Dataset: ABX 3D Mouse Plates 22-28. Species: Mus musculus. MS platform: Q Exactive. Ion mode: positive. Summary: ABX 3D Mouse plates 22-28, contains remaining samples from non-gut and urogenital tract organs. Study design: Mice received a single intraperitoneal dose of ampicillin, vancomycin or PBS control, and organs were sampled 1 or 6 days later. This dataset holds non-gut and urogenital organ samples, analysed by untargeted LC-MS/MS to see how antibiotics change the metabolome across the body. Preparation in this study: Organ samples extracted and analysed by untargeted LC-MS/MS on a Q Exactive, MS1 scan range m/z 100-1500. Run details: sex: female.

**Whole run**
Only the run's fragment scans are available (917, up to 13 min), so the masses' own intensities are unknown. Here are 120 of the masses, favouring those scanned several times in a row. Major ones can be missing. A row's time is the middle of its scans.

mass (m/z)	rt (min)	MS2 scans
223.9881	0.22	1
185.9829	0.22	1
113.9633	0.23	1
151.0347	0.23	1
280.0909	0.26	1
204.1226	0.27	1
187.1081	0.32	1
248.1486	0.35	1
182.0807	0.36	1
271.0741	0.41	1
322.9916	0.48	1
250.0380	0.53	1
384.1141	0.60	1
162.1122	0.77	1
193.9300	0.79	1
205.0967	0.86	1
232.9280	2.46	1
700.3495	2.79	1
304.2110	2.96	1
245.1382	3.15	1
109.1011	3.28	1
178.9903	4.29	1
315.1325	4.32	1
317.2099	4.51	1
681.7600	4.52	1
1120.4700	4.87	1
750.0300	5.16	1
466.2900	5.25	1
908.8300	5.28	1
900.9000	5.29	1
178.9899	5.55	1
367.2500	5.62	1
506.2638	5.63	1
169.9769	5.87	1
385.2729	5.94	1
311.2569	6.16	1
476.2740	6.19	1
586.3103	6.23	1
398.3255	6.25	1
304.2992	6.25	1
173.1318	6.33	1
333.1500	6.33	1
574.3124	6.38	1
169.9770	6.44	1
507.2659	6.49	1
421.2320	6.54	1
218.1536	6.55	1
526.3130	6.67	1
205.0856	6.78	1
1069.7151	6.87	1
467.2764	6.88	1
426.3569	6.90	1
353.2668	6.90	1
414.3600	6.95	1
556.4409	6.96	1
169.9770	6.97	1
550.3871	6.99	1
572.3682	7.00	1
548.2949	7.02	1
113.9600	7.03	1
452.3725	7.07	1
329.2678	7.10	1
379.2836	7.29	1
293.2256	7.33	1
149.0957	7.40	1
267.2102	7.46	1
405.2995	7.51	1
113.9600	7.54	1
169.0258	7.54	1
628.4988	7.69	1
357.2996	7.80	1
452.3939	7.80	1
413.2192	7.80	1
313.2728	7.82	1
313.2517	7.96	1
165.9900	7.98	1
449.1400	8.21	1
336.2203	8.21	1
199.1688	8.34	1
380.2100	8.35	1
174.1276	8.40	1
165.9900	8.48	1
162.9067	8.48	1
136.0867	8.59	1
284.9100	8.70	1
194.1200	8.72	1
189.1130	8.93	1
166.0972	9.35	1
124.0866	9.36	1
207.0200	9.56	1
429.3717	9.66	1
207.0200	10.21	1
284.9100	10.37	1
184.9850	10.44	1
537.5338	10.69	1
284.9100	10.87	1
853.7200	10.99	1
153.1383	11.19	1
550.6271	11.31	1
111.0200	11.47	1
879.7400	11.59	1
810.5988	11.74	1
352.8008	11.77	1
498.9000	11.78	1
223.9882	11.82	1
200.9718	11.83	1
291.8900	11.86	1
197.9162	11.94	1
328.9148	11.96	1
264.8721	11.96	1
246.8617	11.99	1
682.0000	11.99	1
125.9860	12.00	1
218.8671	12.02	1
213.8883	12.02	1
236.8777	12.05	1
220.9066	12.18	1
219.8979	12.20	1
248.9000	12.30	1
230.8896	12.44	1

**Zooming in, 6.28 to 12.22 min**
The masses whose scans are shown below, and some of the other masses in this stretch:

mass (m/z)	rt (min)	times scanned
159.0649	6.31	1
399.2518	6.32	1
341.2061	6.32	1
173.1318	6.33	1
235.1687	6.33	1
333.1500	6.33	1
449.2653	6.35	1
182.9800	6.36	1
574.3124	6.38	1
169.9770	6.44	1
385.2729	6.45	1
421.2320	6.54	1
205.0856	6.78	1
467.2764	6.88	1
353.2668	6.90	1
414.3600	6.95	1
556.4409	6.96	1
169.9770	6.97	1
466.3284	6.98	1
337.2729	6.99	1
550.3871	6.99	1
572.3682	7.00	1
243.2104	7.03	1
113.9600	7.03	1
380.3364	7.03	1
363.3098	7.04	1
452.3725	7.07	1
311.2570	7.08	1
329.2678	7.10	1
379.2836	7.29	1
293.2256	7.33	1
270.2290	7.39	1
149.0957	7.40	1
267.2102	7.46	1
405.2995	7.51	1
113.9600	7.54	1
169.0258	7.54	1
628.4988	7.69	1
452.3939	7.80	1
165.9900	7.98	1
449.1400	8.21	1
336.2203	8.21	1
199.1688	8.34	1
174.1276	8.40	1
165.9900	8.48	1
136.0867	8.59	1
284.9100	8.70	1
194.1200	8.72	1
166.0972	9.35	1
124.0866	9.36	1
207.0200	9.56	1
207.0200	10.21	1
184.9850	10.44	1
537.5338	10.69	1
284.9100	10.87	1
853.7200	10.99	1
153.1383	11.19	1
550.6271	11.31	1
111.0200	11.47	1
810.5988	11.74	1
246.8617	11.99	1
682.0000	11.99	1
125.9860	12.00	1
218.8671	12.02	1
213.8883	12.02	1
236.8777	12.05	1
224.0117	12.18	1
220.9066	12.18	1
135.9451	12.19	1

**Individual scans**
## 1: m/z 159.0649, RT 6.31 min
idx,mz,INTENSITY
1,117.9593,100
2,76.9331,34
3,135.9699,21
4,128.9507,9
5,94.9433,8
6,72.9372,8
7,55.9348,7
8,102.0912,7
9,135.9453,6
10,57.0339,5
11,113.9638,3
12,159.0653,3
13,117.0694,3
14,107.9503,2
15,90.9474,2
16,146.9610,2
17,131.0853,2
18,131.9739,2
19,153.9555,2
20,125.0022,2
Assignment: Likely formula C7H10O4 ([M+H]+, ion C7H11O4+). Some main peaks are unassigned, so the spectrum may be mixed.

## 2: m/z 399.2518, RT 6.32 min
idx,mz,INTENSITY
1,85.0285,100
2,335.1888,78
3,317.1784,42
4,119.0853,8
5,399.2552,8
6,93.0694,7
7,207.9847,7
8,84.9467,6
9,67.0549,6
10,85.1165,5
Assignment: Tentative composition C25H35O4+. A better scan would help confirm this.

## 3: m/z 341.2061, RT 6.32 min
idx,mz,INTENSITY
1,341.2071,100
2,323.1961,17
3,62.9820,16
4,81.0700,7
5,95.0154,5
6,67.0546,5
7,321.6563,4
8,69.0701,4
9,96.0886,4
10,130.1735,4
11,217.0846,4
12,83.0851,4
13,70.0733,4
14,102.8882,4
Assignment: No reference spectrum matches. No confident formula. Losses from the precursor: H2O to 323.1961. Small ions: 83.0851 C6H11+, 81.0700 C6H9+, 69.0701 C5H9+, 67.0546 C5H7+.

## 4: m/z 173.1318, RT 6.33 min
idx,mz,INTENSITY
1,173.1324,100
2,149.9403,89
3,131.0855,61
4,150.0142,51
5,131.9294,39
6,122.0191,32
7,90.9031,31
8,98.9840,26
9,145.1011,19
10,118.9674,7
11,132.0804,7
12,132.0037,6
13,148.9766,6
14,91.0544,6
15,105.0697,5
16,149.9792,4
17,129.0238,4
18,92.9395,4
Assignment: Fragments: 145.1011 C11H13+, 131.0855 C10H11+, 105.0697 C8H9+, 91.0544 C7H7+. Tentative composition C13H17+. Some main peaks are unassigned, so the spectrum may be mixed.

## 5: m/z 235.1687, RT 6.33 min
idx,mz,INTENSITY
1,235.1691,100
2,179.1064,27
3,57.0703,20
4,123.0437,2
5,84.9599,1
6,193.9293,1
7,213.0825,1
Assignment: Likely 3,5-Ditert-butyl-4-hydroxybenzaldehyde, CC(C)(C)c1cc(C=O)cc(C(C)(C)C)c1O (C15H22O2, [M+H]+). (p = 0.88).
Candidates for C15H22O2 [M+H]+, with the chance of each: 88% 3,5-Ditert-butyl-4-hydroxybenzaldehyde, CC(C)(C)c1cc(C=O)cc(C(C)(C)C)c1O; 6% 3,5-Di-tert-butylsalicylaldehyde, CC(C)(C)c1cc(C=O)c(O)c(C(C)(C)C)c1; 6% none of these

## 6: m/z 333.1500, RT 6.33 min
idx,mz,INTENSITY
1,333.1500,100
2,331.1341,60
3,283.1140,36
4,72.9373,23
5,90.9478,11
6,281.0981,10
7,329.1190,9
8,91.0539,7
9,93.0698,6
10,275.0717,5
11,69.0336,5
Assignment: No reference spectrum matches. No confident formula. Small ions: 93.0698 C7H9+, 91.0539 C7H7+, 69.0336 C4H5O+.

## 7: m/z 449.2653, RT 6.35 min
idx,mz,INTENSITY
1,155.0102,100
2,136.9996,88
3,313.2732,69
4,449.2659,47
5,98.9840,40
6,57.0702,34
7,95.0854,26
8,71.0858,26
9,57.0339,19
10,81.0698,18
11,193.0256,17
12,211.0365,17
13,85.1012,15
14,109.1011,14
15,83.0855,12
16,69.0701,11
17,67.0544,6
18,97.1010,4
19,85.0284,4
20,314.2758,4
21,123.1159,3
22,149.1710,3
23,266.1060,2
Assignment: Tentative composition C24H42KO5+. Another ion of the same compound would help confirm this. (p = 0.57)

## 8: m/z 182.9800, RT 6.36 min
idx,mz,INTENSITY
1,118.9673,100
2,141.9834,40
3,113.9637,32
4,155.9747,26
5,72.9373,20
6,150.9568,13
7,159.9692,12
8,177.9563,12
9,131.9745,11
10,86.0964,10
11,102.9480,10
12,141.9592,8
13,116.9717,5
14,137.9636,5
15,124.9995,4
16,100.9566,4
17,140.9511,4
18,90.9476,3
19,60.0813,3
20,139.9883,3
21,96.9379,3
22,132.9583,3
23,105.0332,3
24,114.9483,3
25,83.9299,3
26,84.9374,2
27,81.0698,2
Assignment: Likely inorganic or metal-containing ion. (p = 0.80)

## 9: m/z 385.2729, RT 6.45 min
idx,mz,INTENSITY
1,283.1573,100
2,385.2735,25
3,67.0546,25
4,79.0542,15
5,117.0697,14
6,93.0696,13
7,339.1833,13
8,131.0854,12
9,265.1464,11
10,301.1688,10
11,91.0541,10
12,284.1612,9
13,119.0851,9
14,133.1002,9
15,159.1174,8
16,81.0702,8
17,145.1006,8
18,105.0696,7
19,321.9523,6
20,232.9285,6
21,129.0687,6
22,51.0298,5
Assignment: Peaks explained: 117.0697 C9H9+, 93.0696 C7H9+, 79.0542 C6H7+, 67.0546 C5H7+. Tentative composition C25H37O3+. Some main peaks are unassigned, so the spectrum may be mixed.

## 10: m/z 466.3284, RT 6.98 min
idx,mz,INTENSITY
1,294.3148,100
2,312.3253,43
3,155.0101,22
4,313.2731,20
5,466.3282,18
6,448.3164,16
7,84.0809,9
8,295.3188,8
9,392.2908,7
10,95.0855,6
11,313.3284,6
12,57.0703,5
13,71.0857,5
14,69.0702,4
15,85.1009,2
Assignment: Assigned ions: 313.2731 C19H37O3+, 312.3253 C20H42NO+, 294.3148 C20H40N+, 155.0101 C3H8O5P+. Likely formula C23H48NO6P ([M+H]+, ion C23H49NO6P+). (p = 0.94)

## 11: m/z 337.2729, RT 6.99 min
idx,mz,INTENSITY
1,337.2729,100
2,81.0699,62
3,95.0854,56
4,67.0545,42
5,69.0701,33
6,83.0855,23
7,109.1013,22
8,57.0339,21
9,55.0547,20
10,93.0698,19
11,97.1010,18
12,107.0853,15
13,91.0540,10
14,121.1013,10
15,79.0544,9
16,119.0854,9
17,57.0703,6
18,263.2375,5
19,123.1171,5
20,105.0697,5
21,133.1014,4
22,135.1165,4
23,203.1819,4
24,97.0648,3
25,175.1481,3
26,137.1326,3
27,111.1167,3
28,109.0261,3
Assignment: Assigned ions: 95.0854 C7H11+, 81.0699 C6H9+. Ion formula C21H37O3+; adduct and structure open. (p = 1.00)

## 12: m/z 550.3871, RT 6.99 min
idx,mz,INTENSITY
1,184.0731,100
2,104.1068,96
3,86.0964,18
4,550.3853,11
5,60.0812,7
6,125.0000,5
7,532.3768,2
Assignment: Fragments: 184.0731 C5H15NO4P+, 104.1068 C5H14NO+, 86.0964 C5H12N+. Level 3: LPC 20:1 | C28H56NO7P | [M+H]+.

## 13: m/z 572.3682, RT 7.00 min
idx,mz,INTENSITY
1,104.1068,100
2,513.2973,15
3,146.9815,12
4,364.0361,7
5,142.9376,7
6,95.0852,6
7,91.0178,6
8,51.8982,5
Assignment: Comes out with scan 12, and the two masses fit one molecule, C28H56NO7P, as [M+H]+ there and [M+Na]+ here. So this ion is probably C28H56NNaO7P+.

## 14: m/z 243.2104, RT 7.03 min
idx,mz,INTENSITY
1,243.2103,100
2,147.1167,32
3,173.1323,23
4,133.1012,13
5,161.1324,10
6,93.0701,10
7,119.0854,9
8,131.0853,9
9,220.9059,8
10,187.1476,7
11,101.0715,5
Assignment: Assigned ions: 173.1323 C13H17+, 147.1167 C11H15+. Ion formula C18H27+; adduct and structure open. (p = 0.99)

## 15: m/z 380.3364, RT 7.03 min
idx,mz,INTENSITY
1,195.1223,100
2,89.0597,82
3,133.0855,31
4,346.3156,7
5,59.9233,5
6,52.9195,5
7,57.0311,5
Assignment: [M+NH4]+ of C20H42O5; a weak lead is 3,6,9,12-Tetraoxatetracosan-1-ol, CCCCCCCCCCCCOCCOCCOCCOCCO or something close to it. (p = 0.68) Likely class: Organooxygen compounds.

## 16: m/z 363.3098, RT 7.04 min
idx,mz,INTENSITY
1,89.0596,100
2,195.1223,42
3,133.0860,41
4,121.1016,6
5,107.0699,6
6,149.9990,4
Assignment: Elutes with scan 15, and together they fit one molecule, C20H42O5, as [M+NH4]+ there and [M+H]+ here. So this ion is probably C20H43O5+.

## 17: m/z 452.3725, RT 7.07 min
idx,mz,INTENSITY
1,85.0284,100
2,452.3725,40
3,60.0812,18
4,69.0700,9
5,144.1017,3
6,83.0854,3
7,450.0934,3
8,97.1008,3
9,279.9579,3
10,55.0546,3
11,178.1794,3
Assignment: Assigned product ions: 85.0284 C4H5O2+, 69.0700 C5H9+, 60.0812 C3H10N+. Ion formula C27H50NO4+; adduct and structure open. (p = 1.00)

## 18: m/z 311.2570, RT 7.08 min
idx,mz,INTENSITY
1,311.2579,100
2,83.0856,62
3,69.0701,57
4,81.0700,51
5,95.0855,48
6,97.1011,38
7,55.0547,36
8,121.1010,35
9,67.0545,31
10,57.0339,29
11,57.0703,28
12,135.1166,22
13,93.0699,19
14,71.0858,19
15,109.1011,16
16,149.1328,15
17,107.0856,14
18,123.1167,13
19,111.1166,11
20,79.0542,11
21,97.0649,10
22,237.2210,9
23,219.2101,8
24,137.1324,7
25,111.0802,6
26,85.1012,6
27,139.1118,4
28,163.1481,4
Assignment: Assigned ions: 83.0856 C6H11+, 69.0701 C5H9+. Ion formula C19H35O3+; adduct and structure open. (p = 1.00)

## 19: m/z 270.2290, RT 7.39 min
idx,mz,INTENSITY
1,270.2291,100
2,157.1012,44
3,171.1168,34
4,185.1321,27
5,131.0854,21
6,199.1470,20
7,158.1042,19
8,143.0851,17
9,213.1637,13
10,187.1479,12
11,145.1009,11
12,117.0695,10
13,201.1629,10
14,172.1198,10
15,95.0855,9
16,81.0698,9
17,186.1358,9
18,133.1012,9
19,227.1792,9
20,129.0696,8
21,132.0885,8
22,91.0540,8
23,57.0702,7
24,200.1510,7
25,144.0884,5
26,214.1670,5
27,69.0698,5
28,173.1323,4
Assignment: Ion formula C20H29+; adduct and structure open. What was isolated is the M+1 isotope of that ion. (p = 0.95)

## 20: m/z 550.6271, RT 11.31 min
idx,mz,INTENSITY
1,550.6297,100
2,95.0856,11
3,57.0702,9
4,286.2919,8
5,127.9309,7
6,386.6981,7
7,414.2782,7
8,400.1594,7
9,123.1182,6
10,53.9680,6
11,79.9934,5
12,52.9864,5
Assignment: Ion formula C38H80N+; adduct and structure open.

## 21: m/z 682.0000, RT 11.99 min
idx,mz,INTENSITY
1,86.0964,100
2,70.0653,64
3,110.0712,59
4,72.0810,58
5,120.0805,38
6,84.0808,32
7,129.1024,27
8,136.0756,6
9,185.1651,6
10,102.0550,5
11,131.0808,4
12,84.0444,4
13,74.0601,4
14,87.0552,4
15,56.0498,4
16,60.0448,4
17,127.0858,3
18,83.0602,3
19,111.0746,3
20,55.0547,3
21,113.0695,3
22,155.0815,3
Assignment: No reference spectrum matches. No confident formula. Small ions: 120.0805 C8H10N+, 110.0712 C5H8N3+, 86.0964 C5H12N+, 72.0810 C4H10N+, 70.0653 C4H8N+. Commonly read as 120.0805 (phenylalanine immonium), 110.0712 (histidine immonium), 86.0964 (leucine or isoleucine immonium), though other structures fit.

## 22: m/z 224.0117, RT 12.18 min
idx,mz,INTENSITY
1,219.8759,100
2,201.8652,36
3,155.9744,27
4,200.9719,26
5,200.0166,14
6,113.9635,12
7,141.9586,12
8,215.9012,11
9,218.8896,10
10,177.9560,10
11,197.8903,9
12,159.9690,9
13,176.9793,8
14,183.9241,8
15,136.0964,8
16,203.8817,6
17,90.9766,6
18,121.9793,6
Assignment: Likely inorganic or metal-containing ion. (p = 0.80)

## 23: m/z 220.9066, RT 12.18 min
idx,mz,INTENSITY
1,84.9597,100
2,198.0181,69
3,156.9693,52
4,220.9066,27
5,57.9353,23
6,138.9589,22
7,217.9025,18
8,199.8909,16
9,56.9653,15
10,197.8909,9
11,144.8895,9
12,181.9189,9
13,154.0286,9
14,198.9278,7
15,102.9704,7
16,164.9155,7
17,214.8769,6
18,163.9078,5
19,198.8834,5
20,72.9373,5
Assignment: Likely inorganic or metal-containing ion. (p = 0.80)

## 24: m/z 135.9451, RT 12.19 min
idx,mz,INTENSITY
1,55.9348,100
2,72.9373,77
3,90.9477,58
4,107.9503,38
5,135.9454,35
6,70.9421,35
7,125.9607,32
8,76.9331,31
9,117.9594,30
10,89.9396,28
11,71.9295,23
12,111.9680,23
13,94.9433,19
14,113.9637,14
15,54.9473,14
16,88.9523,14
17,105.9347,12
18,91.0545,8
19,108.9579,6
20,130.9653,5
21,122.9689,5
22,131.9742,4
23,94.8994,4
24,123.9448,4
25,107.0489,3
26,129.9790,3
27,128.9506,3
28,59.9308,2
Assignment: Likely inorganic or metal-containing ion. (p = 0.80)

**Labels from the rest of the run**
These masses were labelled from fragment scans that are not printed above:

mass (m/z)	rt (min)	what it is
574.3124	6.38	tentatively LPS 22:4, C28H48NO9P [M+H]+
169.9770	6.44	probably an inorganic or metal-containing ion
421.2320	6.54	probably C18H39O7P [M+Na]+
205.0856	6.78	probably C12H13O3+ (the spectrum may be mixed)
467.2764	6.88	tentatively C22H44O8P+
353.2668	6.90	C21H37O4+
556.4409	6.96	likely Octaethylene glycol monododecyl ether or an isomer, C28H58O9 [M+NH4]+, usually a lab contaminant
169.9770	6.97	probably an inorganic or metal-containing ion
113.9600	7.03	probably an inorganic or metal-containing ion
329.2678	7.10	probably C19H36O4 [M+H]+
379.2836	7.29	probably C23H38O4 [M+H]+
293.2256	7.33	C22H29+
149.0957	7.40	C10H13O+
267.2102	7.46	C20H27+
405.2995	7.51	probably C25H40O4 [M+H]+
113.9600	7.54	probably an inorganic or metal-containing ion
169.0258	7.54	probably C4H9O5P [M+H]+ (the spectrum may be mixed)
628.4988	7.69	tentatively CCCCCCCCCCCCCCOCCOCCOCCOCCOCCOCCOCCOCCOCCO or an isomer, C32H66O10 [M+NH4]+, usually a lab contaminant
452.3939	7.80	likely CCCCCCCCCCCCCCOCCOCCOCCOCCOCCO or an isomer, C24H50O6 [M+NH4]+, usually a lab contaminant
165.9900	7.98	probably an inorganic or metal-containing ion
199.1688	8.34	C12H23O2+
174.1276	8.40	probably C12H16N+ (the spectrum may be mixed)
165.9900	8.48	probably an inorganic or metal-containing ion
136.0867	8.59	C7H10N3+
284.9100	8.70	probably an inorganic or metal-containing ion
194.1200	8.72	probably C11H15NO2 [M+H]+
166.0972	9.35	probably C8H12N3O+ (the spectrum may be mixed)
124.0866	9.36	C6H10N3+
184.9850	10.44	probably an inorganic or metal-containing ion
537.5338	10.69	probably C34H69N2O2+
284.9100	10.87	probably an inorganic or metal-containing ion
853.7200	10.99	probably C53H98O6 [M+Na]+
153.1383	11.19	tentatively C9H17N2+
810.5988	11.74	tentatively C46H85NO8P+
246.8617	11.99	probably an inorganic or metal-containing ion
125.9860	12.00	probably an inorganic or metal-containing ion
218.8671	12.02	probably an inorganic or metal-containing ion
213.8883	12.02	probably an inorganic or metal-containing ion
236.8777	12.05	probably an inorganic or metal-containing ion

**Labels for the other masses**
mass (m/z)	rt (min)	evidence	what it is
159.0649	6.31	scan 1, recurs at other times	probably C7H10O4 [M+H]+ (the spectrum may be mixed) (perhaps background, or a peak's tail)
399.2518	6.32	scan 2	tentatively C25H35O4+
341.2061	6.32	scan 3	not assigned
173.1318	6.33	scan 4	tentatively C13H17+ (the spectrum may be mixed)
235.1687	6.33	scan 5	likely 3,5-Ditert-butyl-4-hydroxybenzaldehyde, C15H22O2 [M+H]+, usually a lab contaminant
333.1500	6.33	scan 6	not assigned
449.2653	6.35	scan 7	tentatively C24H42KO5+
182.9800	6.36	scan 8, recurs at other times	probably an inorganic or metal-containing ion (perhaps background, or a peak's tail)
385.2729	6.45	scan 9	tentatively C25H37O3+ (the spectrum may be mixed)
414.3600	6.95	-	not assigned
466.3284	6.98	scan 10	probably C23H48NO6P [M+H]+
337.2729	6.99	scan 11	C21H37O3+
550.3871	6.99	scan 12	LPC 20:1, C28H56NO7P [M+H]+
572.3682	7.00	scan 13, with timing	probably [M+Na]+ of the molecule that gives 550.3871 (LPC 20:1)
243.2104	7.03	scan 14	C18H27+
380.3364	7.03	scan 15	tentatively 3,6,9,12-Tetraoxatetracosan-1-ol or an isomer, C20H42O5 [M+NH4]+, usually a lab contaminant
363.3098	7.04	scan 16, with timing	probably [M+H]+ of the molecule that gives 380.3364 (tentatively 3,6,9,12-Tetraoxatetracosan-1-ol or an isomer), usually a lab contaminant
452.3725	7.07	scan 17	C27H50NO4+
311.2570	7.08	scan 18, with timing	probably [M+H-H2O]+ of the molecule that gives 329.2678 (C19H36O4)
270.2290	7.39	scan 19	perhaps an isotope peak of C20H29+
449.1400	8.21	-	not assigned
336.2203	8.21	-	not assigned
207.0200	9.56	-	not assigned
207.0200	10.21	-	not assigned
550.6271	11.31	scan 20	probably C38H80N+
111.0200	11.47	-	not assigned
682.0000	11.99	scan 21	not assigned
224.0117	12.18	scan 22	probably an inorganic or metal-containing ion
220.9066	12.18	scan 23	probably an inorganic or metal-containing ion
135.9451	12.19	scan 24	probably an inorganic or metal-containing ion

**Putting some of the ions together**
- At 6.99 min, 2 masses probably come from one molecule, LPC 20:1 (C28H56NO7P): 550.3871 [M+H]+ and 572.3682 [M+Na]+.
- At 7.03 min, 2 masses probably come from one molecule, tentatively 3,6,9,12-Tetraoxatetracosan-1-ol or an isomer (C20H42O5), usually a lab contaminant: 380.3364 [M+NH4]+ and 363.3098 [M+H]+.
- At 7.10 min, 2 masses probably come from one molecule, C19H36O4: 329.2678 [M+H]+ and 311.2570 [M+H-H2O]+.